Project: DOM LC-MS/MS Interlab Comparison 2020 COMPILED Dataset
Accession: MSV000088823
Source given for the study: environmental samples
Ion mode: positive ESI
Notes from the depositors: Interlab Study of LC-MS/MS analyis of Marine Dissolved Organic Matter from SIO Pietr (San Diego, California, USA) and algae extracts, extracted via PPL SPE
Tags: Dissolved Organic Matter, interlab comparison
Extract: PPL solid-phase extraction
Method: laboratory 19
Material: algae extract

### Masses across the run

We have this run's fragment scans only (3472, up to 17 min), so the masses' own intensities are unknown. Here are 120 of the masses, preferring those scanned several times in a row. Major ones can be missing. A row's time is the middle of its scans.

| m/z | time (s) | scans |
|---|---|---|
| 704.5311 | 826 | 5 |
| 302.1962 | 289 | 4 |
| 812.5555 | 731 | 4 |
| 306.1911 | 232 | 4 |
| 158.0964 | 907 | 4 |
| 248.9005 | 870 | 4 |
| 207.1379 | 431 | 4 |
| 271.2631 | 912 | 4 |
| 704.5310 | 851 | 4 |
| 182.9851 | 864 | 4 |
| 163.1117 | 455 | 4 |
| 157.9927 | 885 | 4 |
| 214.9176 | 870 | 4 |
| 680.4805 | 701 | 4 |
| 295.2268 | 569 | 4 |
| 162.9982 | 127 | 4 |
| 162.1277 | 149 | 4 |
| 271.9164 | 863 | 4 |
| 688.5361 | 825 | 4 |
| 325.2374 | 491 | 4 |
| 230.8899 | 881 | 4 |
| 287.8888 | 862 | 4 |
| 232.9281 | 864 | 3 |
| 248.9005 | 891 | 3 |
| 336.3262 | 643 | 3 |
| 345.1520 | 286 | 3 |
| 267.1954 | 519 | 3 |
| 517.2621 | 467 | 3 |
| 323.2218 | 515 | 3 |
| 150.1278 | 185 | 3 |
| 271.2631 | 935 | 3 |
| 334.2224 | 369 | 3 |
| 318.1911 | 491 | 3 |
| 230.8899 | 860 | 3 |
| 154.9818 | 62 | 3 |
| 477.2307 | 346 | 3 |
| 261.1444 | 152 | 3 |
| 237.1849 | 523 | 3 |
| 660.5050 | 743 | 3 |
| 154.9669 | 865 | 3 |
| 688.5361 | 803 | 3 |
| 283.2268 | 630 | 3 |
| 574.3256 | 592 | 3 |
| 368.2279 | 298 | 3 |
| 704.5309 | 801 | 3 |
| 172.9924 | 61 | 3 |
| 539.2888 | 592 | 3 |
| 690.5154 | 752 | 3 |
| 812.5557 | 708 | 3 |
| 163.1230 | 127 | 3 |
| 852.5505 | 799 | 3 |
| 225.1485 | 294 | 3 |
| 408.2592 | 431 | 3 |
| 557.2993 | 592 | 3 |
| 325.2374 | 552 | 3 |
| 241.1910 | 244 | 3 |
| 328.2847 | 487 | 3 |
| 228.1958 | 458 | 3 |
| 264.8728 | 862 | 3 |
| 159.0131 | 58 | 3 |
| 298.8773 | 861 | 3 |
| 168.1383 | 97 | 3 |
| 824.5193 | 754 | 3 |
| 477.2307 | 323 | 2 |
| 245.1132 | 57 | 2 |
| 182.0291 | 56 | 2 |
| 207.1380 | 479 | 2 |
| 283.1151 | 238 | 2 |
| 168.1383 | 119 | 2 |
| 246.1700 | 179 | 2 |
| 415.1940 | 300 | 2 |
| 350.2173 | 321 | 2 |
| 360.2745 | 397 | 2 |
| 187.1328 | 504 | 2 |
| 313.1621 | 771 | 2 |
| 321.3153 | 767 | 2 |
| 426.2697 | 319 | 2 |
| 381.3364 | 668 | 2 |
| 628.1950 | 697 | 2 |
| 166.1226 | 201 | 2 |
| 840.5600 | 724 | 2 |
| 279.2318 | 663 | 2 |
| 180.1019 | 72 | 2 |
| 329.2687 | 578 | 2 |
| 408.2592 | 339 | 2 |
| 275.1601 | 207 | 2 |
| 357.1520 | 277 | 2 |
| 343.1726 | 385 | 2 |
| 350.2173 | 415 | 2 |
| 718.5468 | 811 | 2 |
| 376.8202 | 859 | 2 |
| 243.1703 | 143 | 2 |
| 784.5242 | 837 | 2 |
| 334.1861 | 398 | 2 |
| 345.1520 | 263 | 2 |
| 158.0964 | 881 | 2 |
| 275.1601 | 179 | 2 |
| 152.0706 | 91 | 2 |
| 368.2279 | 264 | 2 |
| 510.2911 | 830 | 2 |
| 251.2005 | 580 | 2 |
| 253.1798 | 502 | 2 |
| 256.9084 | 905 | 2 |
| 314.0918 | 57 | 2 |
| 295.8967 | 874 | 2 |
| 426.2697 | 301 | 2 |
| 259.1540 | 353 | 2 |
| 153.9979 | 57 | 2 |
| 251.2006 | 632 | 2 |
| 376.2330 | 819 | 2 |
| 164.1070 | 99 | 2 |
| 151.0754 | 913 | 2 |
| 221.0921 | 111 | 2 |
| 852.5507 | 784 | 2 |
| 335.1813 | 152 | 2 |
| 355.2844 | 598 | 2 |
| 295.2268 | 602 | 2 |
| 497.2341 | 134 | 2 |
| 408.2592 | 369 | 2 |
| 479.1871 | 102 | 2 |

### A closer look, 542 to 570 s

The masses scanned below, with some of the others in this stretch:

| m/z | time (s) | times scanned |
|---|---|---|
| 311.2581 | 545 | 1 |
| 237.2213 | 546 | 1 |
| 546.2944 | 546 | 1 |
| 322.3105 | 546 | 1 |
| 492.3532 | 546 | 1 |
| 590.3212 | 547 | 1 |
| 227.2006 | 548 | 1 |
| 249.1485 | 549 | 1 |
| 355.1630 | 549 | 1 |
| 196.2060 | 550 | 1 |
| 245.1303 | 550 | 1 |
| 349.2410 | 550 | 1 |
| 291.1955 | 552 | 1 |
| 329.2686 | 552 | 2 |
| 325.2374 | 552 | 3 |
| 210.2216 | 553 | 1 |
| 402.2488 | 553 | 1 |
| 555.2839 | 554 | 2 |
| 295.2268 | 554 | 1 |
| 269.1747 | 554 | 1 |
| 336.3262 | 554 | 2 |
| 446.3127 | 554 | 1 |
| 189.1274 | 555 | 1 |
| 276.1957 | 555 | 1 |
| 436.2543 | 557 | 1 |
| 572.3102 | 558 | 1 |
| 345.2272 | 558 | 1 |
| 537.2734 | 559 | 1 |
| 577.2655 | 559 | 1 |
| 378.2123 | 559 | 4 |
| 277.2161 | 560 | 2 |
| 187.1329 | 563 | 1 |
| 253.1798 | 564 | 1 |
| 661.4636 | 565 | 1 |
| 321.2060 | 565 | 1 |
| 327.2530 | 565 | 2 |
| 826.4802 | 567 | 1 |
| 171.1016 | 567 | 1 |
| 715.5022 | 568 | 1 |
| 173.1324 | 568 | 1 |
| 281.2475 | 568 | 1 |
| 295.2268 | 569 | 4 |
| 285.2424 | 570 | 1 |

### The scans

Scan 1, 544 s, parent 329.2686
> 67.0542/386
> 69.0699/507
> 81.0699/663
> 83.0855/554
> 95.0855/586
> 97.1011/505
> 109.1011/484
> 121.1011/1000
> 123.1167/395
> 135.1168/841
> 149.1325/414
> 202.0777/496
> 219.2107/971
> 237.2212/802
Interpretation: Composition C19H37O4+; not identified further. Likely class: Glycerolipids.
Fragment ions: 67.0542 C5H7+; 69.0699 C5H9+; 81.0699 C6H9+; 83.0855 C6H11+; 95.0855 C7H11+; 97.1011 C7H13+; 109.1011 C8H13+; 135.1168 C10H15+; 149.1325 C11H17+; 219.2107 C16H27+; 237.2212 C16H29O+ (C3H8O3 lost)

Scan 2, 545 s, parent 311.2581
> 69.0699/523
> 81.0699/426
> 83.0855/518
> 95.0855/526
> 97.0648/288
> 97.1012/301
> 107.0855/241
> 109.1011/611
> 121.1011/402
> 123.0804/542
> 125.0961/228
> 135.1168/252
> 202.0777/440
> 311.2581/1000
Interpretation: Composition C19H35O3+; not identified further.
Fragment ions: 69.0699 C5H9+; 81.0699 C6H9+; 83.0855 C6H11+; 95.0855 C7H11+; 97.0648 C6H9O+; 97.1012 C7H13+; 107.0855 C8H11+; 109.1011 C8H13+; 135.1168 C10H15+; 311.2581 C19H35O3+ precursor

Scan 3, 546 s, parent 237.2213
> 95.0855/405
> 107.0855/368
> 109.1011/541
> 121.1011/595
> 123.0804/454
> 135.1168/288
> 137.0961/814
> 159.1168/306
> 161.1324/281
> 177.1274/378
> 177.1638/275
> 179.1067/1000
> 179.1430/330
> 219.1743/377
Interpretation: Composition C16H29O+; not identified further. Possibly formed in the source.
Fragment ions: 95.0855 C7H11+; 107.0855 C8H11+; 109.1011 C8H13+; 135.1168 C10H15+; 177.1638 C13H21+ (C3H8O lost); 179.1430 C12H19O+ (C4H10 lost)

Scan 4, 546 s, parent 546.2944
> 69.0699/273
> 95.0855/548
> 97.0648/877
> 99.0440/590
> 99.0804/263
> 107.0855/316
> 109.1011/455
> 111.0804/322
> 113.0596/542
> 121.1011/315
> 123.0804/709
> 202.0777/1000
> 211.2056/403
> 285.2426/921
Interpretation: Ion C23H48NO11S+, likely [M+NH4]+ of C23H44O11S; structure open. This scan alone may not settle the call.
Fragment ions: 69.0699 C5H9+; 95.0855 C7H11+; 97.0648 C6H9O+; 99.0440 C5H7O2+; 99.0804 C6H11O+; 107.0855 C8H11+; 109.1011 C8H13+; 111.0804 C7H11O+; 113.0596 C6H9O2+; 211.2056 C14H27O+; 285.2426 C17H33O3+

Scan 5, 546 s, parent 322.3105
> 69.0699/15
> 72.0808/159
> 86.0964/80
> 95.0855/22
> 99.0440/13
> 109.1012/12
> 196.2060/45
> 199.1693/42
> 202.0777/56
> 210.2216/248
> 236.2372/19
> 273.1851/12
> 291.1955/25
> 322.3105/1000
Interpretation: Composition C21H40NO+; not identified further.
Fragment ions: 69.0699 C5H9+; 72.0808 C4H10N+; 86.0964 C5H12N+; 95.0855 C7H11+; 109.1012 C8H13+; 196.2060 C13H26N+; 210.2216 C14H28N+; 236.2372 C16H30N+ (C5H10O lost); 322.3105 C21H40NO+ precursor

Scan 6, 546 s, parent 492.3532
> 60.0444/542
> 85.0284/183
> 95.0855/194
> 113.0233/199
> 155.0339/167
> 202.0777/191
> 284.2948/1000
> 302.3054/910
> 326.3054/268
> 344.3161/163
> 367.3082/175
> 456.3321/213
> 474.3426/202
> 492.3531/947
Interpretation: Ion C25H50NO8+, likely [M+H]+ of C25H49NO8; structure open.
Fragment ions: 60.0444 C2H6NO+; 85.0284 C4H5O2+; 95.0855 C7H11+; 113.0233 C5H5O3+; 155.0339 C7H7O4+; 284.2948 C18H38NO+; 302.3054 C18H40NO2+; 326.3054 C20H40NO2+; 344.3161 C20H42NO3+; 456.3321 C25H46NO6+ (2 H2O lost); 474.3426 C25H48NO7+ (H2O lost); 492.3531 C25H50NO8+ precursor

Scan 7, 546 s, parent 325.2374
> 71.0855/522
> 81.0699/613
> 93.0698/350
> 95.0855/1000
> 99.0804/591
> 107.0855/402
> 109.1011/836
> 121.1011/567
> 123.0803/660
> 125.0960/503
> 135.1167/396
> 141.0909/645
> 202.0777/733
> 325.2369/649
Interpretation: Composition C19H33O4+; not identified further.
Fragment ions: 71.0855 C5H11+; 81.0699 C6H9+; 93.0698 C7H9+; 95.0855 C7H11+; 99.0804 C6H11O+; 107.0855 C8H11+; 109.1011 C8H13+; 135.1167 C10H15+; 141.0909 C8H13O2+; 325.2369 C19H33O4+ precursor

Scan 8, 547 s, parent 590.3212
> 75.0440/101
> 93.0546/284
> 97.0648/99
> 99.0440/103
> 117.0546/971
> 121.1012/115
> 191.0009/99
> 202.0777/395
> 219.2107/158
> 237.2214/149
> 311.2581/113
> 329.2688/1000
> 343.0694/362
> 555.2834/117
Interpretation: Ion C25H52NO12S+, likely [M+NH4]+ of C25H48O12S; structure open.
Fragment ions: 75.0440 C3H7O2+; 93.0546 C3H9O3+; 97.0648 C6H9O+; 99.0440 C5H7O2+; 117.0546 C5H9O3+; 191.0009 C6H7O5S+; 219.2107 C16H27+; 237.2214 C16H29O+; 311.2581 C19H35O3+; 329.2688 C19H37O4+; 555.2834 C25H47O11S+ (H2O + NH3 lost)

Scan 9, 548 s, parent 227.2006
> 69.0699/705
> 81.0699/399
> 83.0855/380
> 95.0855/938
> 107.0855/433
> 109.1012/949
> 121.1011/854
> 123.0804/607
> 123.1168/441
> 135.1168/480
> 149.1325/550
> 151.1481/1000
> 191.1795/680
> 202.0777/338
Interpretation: Ion C14H27O2+, likely [M+H]+ of C14H26O2; structure open.
Fragment ions: 69.0699 C5H9+; 81.0699 C6H9+; 83.0855 C6H11+; 95.0855 C7H11+; 107.0855 C8H11+; 109.1012 C8H13+; 149.1325 C11H17+; 151.1481 C11H19+ (C3H8O2 lost); 191.1795 C14H23+ (2 H2O lost)

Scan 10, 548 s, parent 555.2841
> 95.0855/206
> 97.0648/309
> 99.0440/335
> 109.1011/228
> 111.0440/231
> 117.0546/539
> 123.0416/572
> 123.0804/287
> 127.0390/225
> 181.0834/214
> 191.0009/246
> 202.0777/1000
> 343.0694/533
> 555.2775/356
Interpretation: Ion C25H47O11S+, likely [M+H]+ of C25H46O11S; structure open. This scan alone may not settle the call.
Fragment ions: 95.0855 C7H11+; 97.0648 C6H9O+; 99.0440 C5H7O2+; 109.1011 C8H13+; 111.0440 C6H7O2+; 117.0546 C5H9O3+; 127.0390 C6H7O3+; 191.0009 C6H7O5S+; 343.0694 C11H19O10S+; 555.2775 C25H47O11S+ precursor

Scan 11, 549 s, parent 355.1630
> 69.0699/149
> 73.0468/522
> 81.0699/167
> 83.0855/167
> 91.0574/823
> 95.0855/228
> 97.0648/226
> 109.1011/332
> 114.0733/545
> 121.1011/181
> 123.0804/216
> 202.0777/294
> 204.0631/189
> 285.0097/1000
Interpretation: Composition C18H24N2NaO4+; not identified further. This scan alone may not settle the call.

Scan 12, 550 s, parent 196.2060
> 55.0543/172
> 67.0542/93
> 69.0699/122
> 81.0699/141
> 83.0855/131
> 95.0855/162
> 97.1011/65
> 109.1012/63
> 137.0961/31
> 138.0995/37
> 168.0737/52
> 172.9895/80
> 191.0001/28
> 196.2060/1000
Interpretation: Composition C13H26N+; not identified further.
Fragment ions: 55.0543 C4H7+; 67.0542 C5H7+; 69.0699 C5H9+; 81.0699 C6H9+; 83.0855 C6H11+; 95.0855 C7H11+; 97.1011 C7H13+ (C6H13N lost); 109.1012 C8H13+ (C5H13N lost); 196.2060 C13H26N+ precursor

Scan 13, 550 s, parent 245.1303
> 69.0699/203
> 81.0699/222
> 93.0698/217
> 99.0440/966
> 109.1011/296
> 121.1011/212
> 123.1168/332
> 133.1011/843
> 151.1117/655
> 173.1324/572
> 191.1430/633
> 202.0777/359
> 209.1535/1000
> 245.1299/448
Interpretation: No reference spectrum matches. No formula scored well. Precursor loses HCl to 209.1535. By mass alone: 173.1324 C13H17+, 151.1117 C10H15O+, 133.1011 C10H13+, 109.1011 C8H13+, 99.0440 C5H7O2+, 93.0698 C7H9+, 81.0699 C6H9+, 69.0699 C5H9+.

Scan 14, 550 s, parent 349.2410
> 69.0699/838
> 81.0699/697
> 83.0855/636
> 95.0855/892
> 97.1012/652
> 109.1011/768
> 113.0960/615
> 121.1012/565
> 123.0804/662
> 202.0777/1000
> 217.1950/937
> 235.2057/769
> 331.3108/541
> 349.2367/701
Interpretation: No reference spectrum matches. No formula scored well. By mass alone: 113.0960 C7H13O+, 109.1011 C8H13+, 97.1012 C7H13+, 95.0855 C7H11+, 83.0855 C6H11+, 81.0699 C6H9+, 69.0699 C5H9+.

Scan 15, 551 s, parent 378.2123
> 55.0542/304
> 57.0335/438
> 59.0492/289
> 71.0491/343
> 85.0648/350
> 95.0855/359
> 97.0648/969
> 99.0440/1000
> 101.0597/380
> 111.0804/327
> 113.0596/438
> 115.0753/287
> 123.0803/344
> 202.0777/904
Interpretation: Ion C17H32NO8+, likely [M+NH4]+ of C17H28O8; structure open.
Ranked candidates for C17H28O8 [M+NH4]+: C(OCC(COCC1CO1)(COCC1CO1)COCC1CO1)C1CO1 (13%); none of these (87%)
Fragment ions: 55.0542 C4H7+; 57.0335 C3H5O+; 59.0492 C3H7O+; 71.0491 C4H7O+; 85.0648 C5H9O+; 95.0855 C7H11+; 97.0648 C6H9O+; 99.0440 C5H7O2+; 101.0597 C5H9O2+; 111.0804 C7H11O+; 113.0596 C6H9O2+; 115.0753 C6H11O2+

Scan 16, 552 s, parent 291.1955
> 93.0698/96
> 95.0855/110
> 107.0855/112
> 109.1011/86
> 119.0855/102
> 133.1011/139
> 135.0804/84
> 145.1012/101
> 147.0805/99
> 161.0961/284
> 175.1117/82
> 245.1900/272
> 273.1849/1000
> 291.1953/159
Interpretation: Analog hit: FA 18:2;O3 | [M+H-2H2O]+ | delta -2.0157 | -H2. That gives C18H27O3+. The scaffold is a hypothesis.
Fragment ions: 93.0698 C7H9+; 95.0855 C7H11+; 107.0855 C8H11+; 109.1011 C8H13+; 119.0855 C9H11+; 133.1011 C10H13+; 135.0804 C9H11O+; 145.1012 C11H13+; 147.0805 C10H11O+; 161.0961 C11H13O+; 245.1900 C17H25O+ (CH2O2 lost); 273.1849 C18H25O2+ (H2O lost); 291.1953 C18H27O3+ precursor

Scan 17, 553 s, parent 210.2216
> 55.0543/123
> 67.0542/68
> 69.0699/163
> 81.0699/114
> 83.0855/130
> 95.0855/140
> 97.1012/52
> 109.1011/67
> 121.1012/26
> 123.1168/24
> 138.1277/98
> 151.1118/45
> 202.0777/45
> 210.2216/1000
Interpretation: Ion C14H28N+, likely [M+H]+ of C14H27N; structure open.
Ranked candidates for C14H27N [M+H]+: C=CCCCCCCC=CCCCCN (in silico) (12%); none of these (88%)
Fragment ions: 55.0543 C4H7+; 67.0542 C5H7+; 69.0699 C5H9+; 81.0699 C6H9+; 83.0855 C6H11+; 95.0855 C7H11+; 97.1012 C7H13+; 109.1011 C8H13+; 138.1277 C9H16N+ (C5H12 lost); 210.2216 C14H28N+ precursor

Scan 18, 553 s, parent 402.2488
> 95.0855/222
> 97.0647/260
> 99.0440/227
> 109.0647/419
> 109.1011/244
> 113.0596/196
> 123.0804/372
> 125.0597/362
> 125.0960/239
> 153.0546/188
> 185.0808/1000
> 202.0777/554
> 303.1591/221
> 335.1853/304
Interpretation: Ion C20H36NO7+, likely [M+NH4]+ of C20H32O7; structure open.
Fragment ions: 95.0855 C7H11+; 97.0647 C6H9O+; 99.0440 C5H7O2+; 109.0647 C7H9O+; 109.1011 C8H13+; 113.0596 C6H9O2+; 125.0597 C7H9O2+; 153.0546 C8H9O3+; 185.0808 C9H13O4+; 303.1591 C18H23O4+; 335.1853 C19H27O5+

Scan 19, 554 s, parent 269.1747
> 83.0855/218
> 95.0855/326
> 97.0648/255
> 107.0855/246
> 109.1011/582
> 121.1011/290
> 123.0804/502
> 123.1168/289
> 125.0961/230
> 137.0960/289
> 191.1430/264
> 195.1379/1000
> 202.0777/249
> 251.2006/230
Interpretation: Composition C15H25O4+; not identified further.
Fragment ions: 83.0855 C6H11+; 95.0855 C7H11+; 97.0648 C6H9O+; 107.0855 C8H11+; 109.1011 C8H13+; 191.1430 C13H19O+ (C2H6O3 lost); 195.1379 C12H19O2+ (C3H6O2 lost)

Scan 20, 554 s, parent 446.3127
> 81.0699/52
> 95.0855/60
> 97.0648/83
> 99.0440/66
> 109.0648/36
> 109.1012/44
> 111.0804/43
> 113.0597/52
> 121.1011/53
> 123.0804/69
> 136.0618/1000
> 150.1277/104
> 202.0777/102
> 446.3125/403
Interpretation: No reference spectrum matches. Formula candidates: C24H40N5O3+ 0.48. By mass alone: 150.1277 C10H16N+, 136.0618 C5H6N5+, 113.0597 C6H9O2+, 99.0440 C5H7O2+, 97.0648 C6H9O+, 95.0855 C7H11+, 81.0699 C6H9+.

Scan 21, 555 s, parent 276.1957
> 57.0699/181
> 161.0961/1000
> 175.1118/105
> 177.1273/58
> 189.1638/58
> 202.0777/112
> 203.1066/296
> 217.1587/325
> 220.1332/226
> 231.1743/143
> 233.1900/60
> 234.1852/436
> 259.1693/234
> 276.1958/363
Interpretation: Composition C17H26NO2+; not identified further.
Fragment ions: 57.0699 C4H9+; 161.0961 C11H13O+; 175.1118 C12H15O+; 177.1273 C12H17O+ (C5H9NO lost); 189.1638 C14H21+ (C3H5NO2 lost); 203.1066 C13H15O2+ (C4H11N lost); 217.1587 C15H21O+ (C2H5NO lost); 220.1332 C13H18NO2+ (C4H8 lost); 231.1743 C16H23O+ (CH3NO lost); 233.1900 C16H25O+ (HNCO lost); 234.1852 C15H24NO+ (C2H2O lost); 259.1693 C17H23O2+ (NH3 lost); 276.1958 C17H26NO2+ precursor

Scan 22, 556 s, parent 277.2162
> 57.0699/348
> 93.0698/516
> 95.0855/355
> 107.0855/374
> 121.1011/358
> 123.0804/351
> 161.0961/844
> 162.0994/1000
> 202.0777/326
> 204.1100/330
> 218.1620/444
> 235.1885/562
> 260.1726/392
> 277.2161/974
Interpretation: Composition C18H29O2+; not identified further.
Fragment ions: 57.0699 C4H9+; 93.0698 C7H9+; 95.0855 C7H11+; 107.0855 C8H11+; 161.0961 C11H13O+; 277.2161 C18H29O2+ precursor

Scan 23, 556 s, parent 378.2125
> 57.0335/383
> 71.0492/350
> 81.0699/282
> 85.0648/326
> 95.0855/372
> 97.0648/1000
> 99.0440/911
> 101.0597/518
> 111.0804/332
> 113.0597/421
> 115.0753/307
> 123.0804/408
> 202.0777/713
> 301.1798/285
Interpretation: Ion C17H32NO8+, likely [M+NH4]+ of C17H28O8; structure open.
Ranked candidates for C17H28O8 [M+NH4]+: C(OCC(COCC1CO1)(COCC1CO1)COCC1CO1)C1CO1 (12%); none of these (88%)
Fragment ions: 57.0335 C3H5O+; 71.0492 C4H7O+; 81.0699 C6H9+; 85.0648 C5H9O+; 95.0855 C7H11+; 97.0648 C6H9O+; 99.0440 C5H7O2+; 101.0597 C5H9O2+; 111.0804 C7H11O+; 113.0597 C6H9O2+; 115.0753 C6H11O2+

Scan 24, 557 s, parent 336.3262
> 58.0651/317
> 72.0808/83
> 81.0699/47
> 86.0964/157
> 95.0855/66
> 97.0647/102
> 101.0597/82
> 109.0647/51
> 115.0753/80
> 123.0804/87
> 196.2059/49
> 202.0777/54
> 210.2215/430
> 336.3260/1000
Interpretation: Best ion formula, uncertain: C22H42NO+. The call may need more than this one scan.
Fragment ions: 58.0651 C3H8N+; 72.0808 C4H10N+; 81.0699 C6H9+; 86.0964 C5H12N+; 95.0855 C7H11+; 97.0647 C6H9O+; 109.0647 C7H9O+; 196.2059 C13H26N+; 210.2215 C14H28N+; 336.3260 C22H42NO+ precursor

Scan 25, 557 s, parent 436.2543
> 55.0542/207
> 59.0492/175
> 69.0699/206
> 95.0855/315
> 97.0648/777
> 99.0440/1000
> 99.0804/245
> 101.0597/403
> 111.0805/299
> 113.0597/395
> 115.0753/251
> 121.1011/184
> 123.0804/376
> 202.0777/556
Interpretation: Ion C20H38NO9+, likely [M+NH4]+ of C20H34O9; structure open.
Fragment ions: 55.0542 C4H7+; 59.0492 C3H7O+; 69.0699 C5H9+; 95.0855 C7H11+; 97.0648 C6H9O+; 99.0440 C5H7O2+; 99.0804 C6H11O+; 101.0597 C5H9O2+; 111.0805 C7H11O+; 113.0597 C6H9O2+; 115.0753 C6H11O2+

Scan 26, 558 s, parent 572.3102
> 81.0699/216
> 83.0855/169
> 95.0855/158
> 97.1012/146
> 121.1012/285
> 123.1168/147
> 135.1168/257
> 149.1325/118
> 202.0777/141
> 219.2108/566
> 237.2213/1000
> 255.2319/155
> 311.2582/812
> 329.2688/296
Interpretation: Appears at about the same time as scan 10, and together they fit one molecule, C25H46O11S, as [M+H]+ there and [M+NH4]+ here. Likely the lipid SQMG 16:1 (C25H46O11S, [M+NH4]+).
Fragment ions: 81.0699 C6H9+; 83.0855 C6H11+; 95.0855 C7H11+; 97.1012 C7H13+; 135.1168 C10H15+; 149.1325 C11H17+; 219.2108 C16H27+; 237.2213 C16H29O+; 255.2319 C16H31O2+; 311.2582 C19H35O3+; 329.2688 C19H37O4+

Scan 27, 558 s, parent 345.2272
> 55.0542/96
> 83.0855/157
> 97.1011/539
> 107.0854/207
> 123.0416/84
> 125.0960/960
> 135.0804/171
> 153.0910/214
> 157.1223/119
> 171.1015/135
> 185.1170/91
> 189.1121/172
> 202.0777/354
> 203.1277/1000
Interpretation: Ion C18H33O6+, likely [M+H]+ of C18H32O6; structure open.
Fragment ions: 55.0542 C4H7+; 83.0855 C6H11+; 97.1011 C7H13+; 107.0854 C8H11+; 135.0804 C9H11O+; 153.0910 C9H13O2+; 157.1223 C9H17O2+; 171.1015 C9H15O3+; 185.1170 C10H17O3+; 189.1121 C9H17O4+; 203.1277 C10H19O4+

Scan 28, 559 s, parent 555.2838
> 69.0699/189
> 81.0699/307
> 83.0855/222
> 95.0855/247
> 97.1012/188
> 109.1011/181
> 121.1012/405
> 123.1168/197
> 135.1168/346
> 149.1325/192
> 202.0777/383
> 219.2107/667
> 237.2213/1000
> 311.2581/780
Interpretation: Elutes with scan 26, and the two masses fit one molecule, C25H46O11S, as [M+NH4]+ there and [M+H]+ here. So this ion is probably C25H47O11S+.
Fragment ions: 69.0699 C5H9+; 81.0699 C6H9+; 83.0855 C6H11+; 95.0855 C7H11+; 97.1012 C7H13+; 109.1011 C8H13+; 135.1168 C10H15+; 149.1325 C11H17+; 219.2107 C16H27+; 237.2213 C16H29O+; 311.2581 C19H35O3+

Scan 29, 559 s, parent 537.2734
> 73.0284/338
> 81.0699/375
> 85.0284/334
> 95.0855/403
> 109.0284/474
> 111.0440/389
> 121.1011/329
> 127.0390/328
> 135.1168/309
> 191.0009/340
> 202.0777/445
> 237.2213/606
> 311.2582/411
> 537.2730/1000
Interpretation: Comes out with scan 26, and the two masses fit one molecule, C25H46O11S, as [M+NH4]+ there and [M+H-H2O]+ here. So this ion is probably C25H45O10S+.
Fragment ions: 73.0284 C3H5O2+; 81.0699 C6H9+; 85.0284 C4H5O2+; 95.0855 C7H11+; 109.0284 C6H5O2+; 111.0440 C6H7O2+; 127.0390 C6H7O3+; 135.1168 C10H15+; 191.0009 C6H7O5S+; 237.2213 C16H29O+; 311.2582 C19H35O3+; 537.2730 C25H45O10S+ precursor

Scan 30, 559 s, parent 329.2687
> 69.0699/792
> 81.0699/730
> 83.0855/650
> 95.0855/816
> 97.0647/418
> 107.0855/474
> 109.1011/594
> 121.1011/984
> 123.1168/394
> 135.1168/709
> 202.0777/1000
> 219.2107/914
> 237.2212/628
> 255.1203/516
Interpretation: Composition C19H37O4+; not identified further. Likely class: Glycerolipids.
Fragment ions: 69.0699 C5H9+; 81.0699 C6H9+; 83.0855 C6H11+; 95.0855 C7H11+; 97.0647 C6H9O+; 107.0855 C8H11+; 109.1011 C8H13+; 135.1168 C10H15+; 219.2107 C16H27+; 237.2212 C16H29O+ (C3H8O3 lost)

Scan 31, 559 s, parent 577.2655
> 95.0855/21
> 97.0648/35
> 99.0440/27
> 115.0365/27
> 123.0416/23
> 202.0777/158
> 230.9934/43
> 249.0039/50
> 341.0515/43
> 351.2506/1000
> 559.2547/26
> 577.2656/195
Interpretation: Appears at about the same time as scan 26, and the two masses fit one molecule, C25H46O11S, as [M+NH4]+ there and [M+Na]+ here. The ion is then C25H46NaO11S+.
Fragment ions: 230.9934 C6H8NaO6S+; 341.0515 C9H18NaO10S+; 351.2506 C19H36NaO4+; 577.2656 C25H46NaO11S+ precursor

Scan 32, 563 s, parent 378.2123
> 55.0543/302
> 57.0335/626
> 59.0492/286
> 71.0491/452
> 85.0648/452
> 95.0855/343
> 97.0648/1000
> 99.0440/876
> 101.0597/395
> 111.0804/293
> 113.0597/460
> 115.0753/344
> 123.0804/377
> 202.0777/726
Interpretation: Ion C17H32NO8+, likely [M+NH4]+ of C17H28O8; structure open.
Ranked candidates for C17H28O8 [M+NH4]+: C(OCC(COCC1CO1)(COCC1CO1)COCC1CO1)C1CO1 (12%); none of these (88%)
Fragment ions: 55.0543 C4H7+; 57.0335 C3H5O+; 59.0492 C3H7O+; 71.0491 C4H7O+; 85.0648 C5H9O+; 95.0855 C7H11+; 97.0648 C6H9O+; 99.0440 C5H7O2+; 101.0597 C5H9O2+; 111.0804 C7H11O+; 113.0597 C6H9O2+; 115.0753 C6H11O2+

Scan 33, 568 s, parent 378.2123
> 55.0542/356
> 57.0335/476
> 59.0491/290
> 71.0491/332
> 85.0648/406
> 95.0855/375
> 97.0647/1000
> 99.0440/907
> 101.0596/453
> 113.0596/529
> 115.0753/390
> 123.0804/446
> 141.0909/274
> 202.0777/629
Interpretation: Ion C17H32NO8+, likely [M+NH4]+ of C17H28O8; structure open.
Ranked candidates for C17H28O8 [M+NH4]+: C(OCC(COCC1CO1)(COCC1CO1)COCC1CO1)C1CO1 (13%); none of these (87%)
Fragment ions: 55.0542 C4H7+; 57.0335 C3H5O+; 59.0491 C3H7O+; 71.0491 C4H7O+; 85.0648 C5H9O+; 95.0855 C7H11+; 97.0647 C6H9O+; 99.0440 C5H7O2+; 101.0596 C5H9O2+; 113.0596 C6H9O2+; 115.0753 C6H11O2+; 141.0909 C8H13O2+

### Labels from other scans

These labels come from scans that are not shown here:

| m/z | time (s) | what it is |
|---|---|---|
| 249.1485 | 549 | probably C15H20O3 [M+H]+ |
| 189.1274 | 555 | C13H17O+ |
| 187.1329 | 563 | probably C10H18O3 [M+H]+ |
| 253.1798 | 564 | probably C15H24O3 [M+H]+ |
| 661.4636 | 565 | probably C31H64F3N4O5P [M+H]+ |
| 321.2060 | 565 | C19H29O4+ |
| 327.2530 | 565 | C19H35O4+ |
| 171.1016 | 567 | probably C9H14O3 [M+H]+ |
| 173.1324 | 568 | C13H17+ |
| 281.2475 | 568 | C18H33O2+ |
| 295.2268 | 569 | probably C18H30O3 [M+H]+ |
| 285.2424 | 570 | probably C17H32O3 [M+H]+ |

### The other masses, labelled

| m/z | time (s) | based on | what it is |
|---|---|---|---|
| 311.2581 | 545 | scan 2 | C19H35O3+ |
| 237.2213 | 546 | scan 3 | C16H29O+ |
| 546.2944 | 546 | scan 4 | probably C23H44O11S [M+NH4]+ |
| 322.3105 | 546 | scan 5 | C21H40NO+ |
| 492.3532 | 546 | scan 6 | probably C25H49NO8 [M+H]+ |
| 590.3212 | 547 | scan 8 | probably C25H48O12S [M+NH4]+ |
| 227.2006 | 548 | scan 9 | probably C14H26O2 [M+H]+ |
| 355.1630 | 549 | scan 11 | probably C18H24N2NaO4+ |
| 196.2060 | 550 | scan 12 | C13H26N+ |
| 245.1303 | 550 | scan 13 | unassigned |
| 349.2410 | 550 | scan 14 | unassigned |
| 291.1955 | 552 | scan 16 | C18H27O3+ |
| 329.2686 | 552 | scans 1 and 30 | C19H37O4+ |
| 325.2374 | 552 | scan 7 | C19H33O4+ |
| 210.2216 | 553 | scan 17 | probably C14H27N [M+H]+ |
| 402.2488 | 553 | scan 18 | probably C20H32O7 [M+NH4]+ |
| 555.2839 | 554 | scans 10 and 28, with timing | probably [M+H]+ of the molecule that gives 572.3102 (likely SQMG 16:1) |
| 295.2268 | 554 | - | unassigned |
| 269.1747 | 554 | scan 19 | C15H25O4+ |
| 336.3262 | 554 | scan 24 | tentatively C22H42NO+ |
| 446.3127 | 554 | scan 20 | unassigned |
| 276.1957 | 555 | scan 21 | C17H26NO2+ |
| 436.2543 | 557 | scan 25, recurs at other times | probably C20H34O9 [M+NH4]+ (perhaps background, or a peak's tail) |
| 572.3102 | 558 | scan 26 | likely SQMG 16:1, C25H46O11S [M+NH4]+ |
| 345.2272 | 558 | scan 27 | probably C18H32O6 [M+H]+ |
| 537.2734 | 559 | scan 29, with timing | probably [M+H-H2O]+ of the molecule that gives 572.3102 (likely SQMG 16:1) |
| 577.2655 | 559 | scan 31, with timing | probably [M+Na]+ of the molecule that gives 572.3102 (likely SQMG 16:1) |
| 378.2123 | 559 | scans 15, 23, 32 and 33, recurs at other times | probably C17H28O8 [M+NH4]+ (perhaps background, or a peak's tail) |
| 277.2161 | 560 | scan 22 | C18H29O2+ |
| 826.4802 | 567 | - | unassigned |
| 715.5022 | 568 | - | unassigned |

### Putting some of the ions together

- At 558 s, 4 masses probably come from one molecule, likely SQMG 16:1 (C25H46O11S): 572.3102 [M+NH4]+, 555.2839 [M+H]+, 577.2655 [M+Na]+ and 537.2734 [M+H-H2O]+.